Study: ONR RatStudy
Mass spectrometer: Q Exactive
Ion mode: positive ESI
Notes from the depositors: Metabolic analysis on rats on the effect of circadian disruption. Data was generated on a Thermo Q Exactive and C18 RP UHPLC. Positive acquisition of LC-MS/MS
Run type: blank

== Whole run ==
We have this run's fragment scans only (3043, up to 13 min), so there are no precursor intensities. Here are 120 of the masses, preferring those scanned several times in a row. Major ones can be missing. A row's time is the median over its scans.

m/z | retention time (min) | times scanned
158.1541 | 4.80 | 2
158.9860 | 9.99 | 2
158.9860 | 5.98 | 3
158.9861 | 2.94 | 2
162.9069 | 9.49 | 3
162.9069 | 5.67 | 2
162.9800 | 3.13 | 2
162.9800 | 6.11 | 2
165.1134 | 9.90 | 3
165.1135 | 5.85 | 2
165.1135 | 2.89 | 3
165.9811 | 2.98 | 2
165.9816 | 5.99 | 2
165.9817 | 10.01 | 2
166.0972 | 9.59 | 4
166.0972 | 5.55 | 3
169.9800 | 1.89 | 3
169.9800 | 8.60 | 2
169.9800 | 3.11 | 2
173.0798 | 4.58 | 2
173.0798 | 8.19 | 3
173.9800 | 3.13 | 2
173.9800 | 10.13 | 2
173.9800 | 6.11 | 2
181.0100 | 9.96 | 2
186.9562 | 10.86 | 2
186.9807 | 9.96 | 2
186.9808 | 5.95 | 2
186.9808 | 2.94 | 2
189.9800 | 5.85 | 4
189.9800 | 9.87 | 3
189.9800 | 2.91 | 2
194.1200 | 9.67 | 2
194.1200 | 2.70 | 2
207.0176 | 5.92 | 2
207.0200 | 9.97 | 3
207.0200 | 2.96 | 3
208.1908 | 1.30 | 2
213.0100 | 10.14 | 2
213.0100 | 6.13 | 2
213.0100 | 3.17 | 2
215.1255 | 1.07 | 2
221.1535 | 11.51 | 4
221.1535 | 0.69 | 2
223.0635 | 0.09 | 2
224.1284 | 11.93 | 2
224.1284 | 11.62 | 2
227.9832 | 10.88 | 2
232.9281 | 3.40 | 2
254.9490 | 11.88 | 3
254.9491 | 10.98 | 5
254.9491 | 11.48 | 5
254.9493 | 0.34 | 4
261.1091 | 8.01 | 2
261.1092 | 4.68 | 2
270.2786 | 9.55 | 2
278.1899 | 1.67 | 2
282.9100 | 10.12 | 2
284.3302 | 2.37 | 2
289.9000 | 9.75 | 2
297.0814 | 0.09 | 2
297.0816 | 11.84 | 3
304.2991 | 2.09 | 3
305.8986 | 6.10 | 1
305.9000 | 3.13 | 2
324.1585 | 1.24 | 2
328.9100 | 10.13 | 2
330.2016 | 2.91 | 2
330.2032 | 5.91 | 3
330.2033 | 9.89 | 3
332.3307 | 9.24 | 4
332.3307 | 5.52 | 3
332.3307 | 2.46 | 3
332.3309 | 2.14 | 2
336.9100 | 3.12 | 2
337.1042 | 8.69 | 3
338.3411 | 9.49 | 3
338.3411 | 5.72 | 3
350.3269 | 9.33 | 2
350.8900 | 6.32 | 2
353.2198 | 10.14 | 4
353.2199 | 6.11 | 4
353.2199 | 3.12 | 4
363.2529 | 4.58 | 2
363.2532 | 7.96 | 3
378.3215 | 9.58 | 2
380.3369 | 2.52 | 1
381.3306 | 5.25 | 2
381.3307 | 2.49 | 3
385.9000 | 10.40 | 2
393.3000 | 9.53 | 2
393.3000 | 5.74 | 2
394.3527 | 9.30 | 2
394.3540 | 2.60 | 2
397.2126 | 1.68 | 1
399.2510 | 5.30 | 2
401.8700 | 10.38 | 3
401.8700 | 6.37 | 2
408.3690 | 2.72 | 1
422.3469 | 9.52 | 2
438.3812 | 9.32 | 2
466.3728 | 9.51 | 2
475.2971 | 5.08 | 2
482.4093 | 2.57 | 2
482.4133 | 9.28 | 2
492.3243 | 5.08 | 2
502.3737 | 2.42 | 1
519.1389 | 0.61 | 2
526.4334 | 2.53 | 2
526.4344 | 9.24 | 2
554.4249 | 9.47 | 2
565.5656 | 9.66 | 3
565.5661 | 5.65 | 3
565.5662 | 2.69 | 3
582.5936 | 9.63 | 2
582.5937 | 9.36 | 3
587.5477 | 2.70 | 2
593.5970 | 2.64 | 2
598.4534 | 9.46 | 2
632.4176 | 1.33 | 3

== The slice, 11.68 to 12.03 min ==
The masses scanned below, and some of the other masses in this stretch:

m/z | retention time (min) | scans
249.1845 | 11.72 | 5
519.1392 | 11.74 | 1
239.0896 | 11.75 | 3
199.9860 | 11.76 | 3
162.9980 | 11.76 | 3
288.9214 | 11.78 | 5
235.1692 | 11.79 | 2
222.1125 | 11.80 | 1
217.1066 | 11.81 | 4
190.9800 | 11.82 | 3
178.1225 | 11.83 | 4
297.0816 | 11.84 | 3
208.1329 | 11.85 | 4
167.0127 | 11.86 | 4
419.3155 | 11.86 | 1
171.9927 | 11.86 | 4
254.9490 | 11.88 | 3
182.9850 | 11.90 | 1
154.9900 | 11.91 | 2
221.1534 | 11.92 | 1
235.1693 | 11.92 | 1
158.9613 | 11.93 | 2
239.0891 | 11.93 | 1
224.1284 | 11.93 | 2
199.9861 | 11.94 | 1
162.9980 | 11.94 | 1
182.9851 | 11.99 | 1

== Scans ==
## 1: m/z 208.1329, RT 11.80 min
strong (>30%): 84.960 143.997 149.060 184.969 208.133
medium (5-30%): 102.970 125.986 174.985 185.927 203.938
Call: Tentative composition C12H18NO2+. The call may need more than this one scan. Some main peaks are unassigned, so the spectrum may be mixed.

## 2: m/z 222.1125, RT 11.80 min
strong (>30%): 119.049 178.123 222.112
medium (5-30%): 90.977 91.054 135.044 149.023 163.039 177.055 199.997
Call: Tentative composition C12H16NO3+.
Annotated peaks:
  91.054: C7H7+ (loss of C5H9NO3)
  119.049: C8H7O+ (loss of C4H9NO2)
  135.044: C8H7O2+ (loss of C4H9NO)
  149.023: C8H5O3+ (loss of C4H11N)
  163.039: C9H7O3+ (loss of C3H9N)
  177.055: C10H9O3+ (loss of C2H7N)
  178.123: C11H16NO+ (loss of CO2)
  222.112: precursor

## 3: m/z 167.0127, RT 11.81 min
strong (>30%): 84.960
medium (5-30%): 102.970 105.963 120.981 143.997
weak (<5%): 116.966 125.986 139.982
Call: Likely inorganic or metal-containing ion.

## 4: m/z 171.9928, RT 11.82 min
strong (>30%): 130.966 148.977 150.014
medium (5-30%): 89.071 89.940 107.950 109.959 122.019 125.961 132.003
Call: Likely inorganic or metal-containing ion. This scan alone may not settle the call.

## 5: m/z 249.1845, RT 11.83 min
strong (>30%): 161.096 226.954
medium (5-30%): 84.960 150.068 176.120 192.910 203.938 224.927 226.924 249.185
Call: Ion C16H25O2+, likely [M+H]+ of C16H24O2; structure open. Some main peaks are unassigned, so the spectrum may be mixed.

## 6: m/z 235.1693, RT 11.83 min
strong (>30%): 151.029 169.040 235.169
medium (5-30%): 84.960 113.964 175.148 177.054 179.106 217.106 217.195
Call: Ion C15H23O2+, likely [M+H]+ of C15H22O2; structure open.

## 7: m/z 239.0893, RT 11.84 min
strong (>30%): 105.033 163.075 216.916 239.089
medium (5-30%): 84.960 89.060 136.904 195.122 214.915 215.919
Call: Tentative composition C10H16NaO5+. Another ion of the same compound would help confirm this.

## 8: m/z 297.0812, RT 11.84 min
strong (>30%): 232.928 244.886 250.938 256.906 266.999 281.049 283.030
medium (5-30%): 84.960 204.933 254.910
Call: Reads as iron adduct ion (FeC10H25O4S+). This scan alone may not settle the call.

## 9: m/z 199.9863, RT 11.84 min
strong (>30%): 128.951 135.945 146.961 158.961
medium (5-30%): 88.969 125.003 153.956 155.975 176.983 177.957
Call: Likely inorganic or metal-containing ion.

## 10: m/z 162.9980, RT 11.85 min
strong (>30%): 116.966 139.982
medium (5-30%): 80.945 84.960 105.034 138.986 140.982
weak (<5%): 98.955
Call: Likely inorganic or metal-containing ion.

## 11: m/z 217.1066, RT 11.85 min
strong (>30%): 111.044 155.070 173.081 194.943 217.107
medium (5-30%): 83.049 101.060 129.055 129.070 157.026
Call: [M+H]+ of C10H16O5; best candidate, uncertain: Lactone G (AA-DEG), O=C1CCCCC(=O)OCCOCCO1. This scan alone may not settle the call.
Possible structures for C10H16O5 [M+H]+ (probability):
  Lactone G (AA-DEG), O=C1CCCCC(=O)OCCOCCO1: 0.64
  none of these: 0.36
Annotated peaks:
  83.049: C5H7O+ (loss of C5H10O4)
  101.060: C5H9O2+ (loss of C5H8O3)
  111.044: C6H7O2+ (loss of C4H10O3)
  129.055: C6H9O3+ (loss of C4H8O2)
  155.070: C8H11O3+ (loss of C2H6O2)
  173.081: C8H13O4+ (loss of C2H4O)
  217.107: precursor

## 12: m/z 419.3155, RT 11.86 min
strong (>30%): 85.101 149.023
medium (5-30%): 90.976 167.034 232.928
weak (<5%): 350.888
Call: [M+H]+ of C26H42O4; a weak lead is Diisononyl phthalate, CC(C)CCCCCCOC(=O)c1ccccc1C(=O)OCCCCCCC(C)C or something close to it. Class: Benzene and substituted derivatives.
Annotated peaks:
  85.101: C6H13+
  149.023: C8H5O3+
  167.034: C8H7O4+

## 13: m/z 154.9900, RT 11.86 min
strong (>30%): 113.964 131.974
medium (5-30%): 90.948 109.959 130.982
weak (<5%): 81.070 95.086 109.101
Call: Reads as iron adduct ion (FeC4H7N2O+).

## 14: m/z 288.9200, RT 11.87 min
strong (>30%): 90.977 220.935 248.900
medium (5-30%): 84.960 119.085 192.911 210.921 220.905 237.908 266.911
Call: Likely inorganic or metal-containing ion.

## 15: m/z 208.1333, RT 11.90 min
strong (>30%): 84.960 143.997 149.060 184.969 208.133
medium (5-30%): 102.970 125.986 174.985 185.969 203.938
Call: Tentative composition C12H18NO2+. The call may need more than this one scan. Some main peaks are unassigned, so the spectrum may be mixed.

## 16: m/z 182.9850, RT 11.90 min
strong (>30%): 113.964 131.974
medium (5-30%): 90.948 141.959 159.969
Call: Likely inorganic or metal-containing ion.

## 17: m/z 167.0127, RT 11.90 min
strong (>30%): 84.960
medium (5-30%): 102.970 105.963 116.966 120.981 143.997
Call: Likely inorganic or metal-containing ion.

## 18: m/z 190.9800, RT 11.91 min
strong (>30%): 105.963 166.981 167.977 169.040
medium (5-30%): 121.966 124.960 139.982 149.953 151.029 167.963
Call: Likely inorganic or metal-containing ion.

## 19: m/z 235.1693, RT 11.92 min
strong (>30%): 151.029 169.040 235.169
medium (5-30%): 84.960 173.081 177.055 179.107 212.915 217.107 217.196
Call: Ion C15H23O2+, likely [M+H]+ of C15H22O2; structure open.

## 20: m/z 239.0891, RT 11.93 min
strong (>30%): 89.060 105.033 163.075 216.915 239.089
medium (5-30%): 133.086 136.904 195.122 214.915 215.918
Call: Tentative composition C10H16NaO5+. Another ion of the same compound would help confirm this.
Annotated peaks:
  89.060: C4H9O2+ (loss of C6H7NaO3)
  105.033: C7H5O+
  133.086: C6H13O3+ (loss of C4H3NaO2)
  163.075: C10H11O2+
  239.089: precursor

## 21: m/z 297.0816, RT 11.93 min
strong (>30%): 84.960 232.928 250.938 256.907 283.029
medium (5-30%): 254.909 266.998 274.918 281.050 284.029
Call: Reads as iron adduct ion (FeC10H25O4S+). This scan alone may not settle the call.

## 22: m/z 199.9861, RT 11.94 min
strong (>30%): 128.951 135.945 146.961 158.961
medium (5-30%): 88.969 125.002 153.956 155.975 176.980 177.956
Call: Likely inorganic or metal-containing ion.

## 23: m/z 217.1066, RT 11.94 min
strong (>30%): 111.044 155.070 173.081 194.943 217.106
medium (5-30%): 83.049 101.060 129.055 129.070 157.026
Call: [M+H]+ of C10H16O5, probably Lactone G (AA-DEG), O=C1CCCCC(=O)OCCOCCO1. This scan alone may not settle the call.
Possible structures for C10H16O5 [M+H]+ (probability):
  Lactone G (AA-DEG), O=C1CCCCC(=O)OCCOCCO1: 0.70
  none of these: 0.30
Annotated peaks:
  83.049: C5H7O+ (loss of C5H10O4)
  101.060: C5H9O2+ (loss of C5H8O3)
  111.044: C6H7O2+ (loss of C4H10O3)
  129.055: C6H9O3+ (loss of C4H8O2)
  155.070: C8H11O3+ (loss of C2H6O2)
  173.081: C8H13O4+ (loss of C2H4O)
  217.106: precursor

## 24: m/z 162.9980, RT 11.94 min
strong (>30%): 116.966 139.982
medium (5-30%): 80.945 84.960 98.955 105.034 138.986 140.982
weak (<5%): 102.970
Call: Likely inorganic or metal-containing ion.

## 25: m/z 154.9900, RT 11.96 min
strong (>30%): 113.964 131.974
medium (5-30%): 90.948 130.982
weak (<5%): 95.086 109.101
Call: Reads as iron adduct ion (FeC4H7N2O+).

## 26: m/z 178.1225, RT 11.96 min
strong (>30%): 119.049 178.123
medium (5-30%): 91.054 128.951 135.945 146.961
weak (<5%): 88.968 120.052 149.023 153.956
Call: [M]+ of C11H16NO; a weak lead is trimethyl(phenacyl)azanium, C[N+](C)(C)CC(=O)c1ccccc1 or something close to it.
Possible structures for C11H16NO [M]+ (probability):
  trimethyl(phenacyl)azanium, C[N+](C)(C)CC(=O)c1ccccc1: 0.42
  none of these: 0.58
Annotated peaks:
  91.054: C7H7+ (loss of C4H9NO)
  119.049: C8H7O+ (loss of C3H9N)
  178.123: precursor

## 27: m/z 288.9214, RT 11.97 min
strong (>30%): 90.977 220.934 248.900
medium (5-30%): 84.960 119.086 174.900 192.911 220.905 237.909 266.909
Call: Likely inorganic or metal-containing ion.

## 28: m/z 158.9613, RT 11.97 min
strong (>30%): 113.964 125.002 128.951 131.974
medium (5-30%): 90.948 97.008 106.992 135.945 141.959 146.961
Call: Likely salt cluster ion.

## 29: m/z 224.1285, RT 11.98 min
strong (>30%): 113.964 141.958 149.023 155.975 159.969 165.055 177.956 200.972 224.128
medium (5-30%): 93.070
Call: Tentative composition C12H18NO3+. The call may need more than this one scan. Some main peaks are unassigned, so the spectrum may be mixed.

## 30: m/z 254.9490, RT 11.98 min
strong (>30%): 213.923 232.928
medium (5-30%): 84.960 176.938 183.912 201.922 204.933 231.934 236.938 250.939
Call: Likely inorganic or metal-containing ion.

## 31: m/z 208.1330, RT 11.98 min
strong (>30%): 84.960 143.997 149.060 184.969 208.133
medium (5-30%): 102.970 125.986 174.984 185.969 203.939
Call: Tentative composition C12H18NO2+. The call may need more than this one scan. Some main peaks are unassigned, so the spectrum may be mixed.

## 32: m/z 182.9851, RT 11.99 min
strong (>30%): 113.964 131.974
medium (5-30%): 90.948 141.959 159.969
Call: Likely inorganic or metal-containing ion.

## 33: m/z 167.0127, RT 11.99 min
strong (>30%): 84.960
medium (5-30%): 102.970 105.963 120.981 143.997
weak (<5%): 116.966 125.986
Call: Likely inorganic or metal-containing ion.

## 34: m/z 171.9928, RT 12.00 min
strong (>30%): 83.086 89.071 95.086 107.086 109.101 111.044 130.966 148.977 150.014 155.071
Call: Likely inorganic or metal-containing ion. This scan alone may not settle the call.

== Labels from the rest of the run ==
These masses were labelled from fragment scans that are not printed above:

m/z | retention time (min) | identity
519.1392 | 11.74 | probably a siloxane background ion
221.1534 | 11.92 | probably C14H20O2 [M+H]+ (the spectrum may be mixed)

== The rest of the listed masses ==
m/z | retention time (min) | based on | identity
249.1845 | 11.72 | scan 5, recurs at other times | probably C16H24O2 [M+H]+ (the spectrum may be mixed) (perhaps background, or a peak's tail)
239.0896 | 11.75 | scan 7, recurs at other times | tentatively C10H16NaO5+ (perhaps background, or a peak's tail)
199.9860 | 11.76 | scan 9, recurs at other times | probably an inorganic or metal-containing ion (perhaps background, or a peak's tail)
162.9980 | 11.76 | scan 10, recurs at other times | probably an inorganic or metal-containing ion (perhaps background, or a peak's tail)
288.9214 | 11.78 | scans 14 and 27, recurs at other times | probably an inorganic or metal-containing ion (perhaps background, or a peak's tail)
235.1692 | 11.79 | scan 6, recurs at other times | probably C15H22O2 [M+H]+ (perhaps background, or a peak's tail)
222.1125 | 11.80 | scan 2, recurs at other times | tentatively C12H16NO3+ (perhaps background, or a peak's tail)
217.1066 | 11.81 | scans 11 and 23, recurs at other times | likely Lactone G (AA-DEG), C10H16O5 [M+H]+, usually a lab contaminant (perhaps background, or a peak's tail)
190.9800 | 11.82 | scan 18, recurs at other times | probably an inorganic or metal-containing ion (perhaps background, or a peak's tail)
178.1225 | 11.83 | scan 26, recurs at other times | tentatively trimethyl(phenacyl)azanium or an isomer, C11H16NO [M]+ (perhaps background, or a peak's tail)
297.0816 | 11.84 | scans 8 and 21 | probably an iron adduct ion
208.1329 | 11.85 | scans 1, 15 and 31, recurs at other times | tentatively C12H18NO2+ (the spectrum may be mixed) (perhaps background, or a peak's tail)
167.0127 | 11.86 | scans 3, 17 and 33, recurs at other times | probably an inorganic or metal-containing ion (perhaps background, or a peak's tail)
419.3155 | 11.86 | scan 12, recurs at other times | tentatively Diisononyl phthalate or an isomer, C26H42O4 [M+H]+, usually a lab contaminant (perhaps background, or a peak's tail)
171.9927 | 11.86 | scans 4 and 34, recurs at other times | probably an inorganic or metal-containing ion (perhaps background, or a peak's tail)
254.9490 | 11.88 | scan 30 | probably an inorganic or metal-containing ion
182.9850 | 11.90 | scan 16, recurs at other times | probably an inorganic or metal-containing ion (perhaps background, or a peak's tail)
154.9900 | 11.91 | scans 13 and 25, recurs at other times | probably an iron adduct ion (perhaps background, or a peak's tail)
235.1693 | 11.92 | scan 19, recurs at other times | probably C15H22O2 [M+H]+ (perhaps background, or a peak's tail)
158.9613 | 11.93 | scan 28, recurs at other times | probably a salt cluster ion (perhaps background, or a peak's tail)
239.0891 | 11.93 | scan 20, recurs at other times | tentatively C10H16NaO5+ (perhaps background, or a peak's tail)
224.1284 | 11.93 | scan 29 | tentatively C12H18NO3+ (the spectrum may be mixed)
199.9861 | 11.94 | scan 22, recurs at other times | probably an inorganic or metal-containing ion (perhaps background, or a peak's tail)
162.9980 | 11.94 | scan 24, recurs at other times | probably an inorganic or metal-containing ion (perhaps background, or a peak's tail)
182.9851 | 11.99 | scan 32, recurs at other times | probably an inorganic or metal-containing ion (perhaps background, or a peak's tail)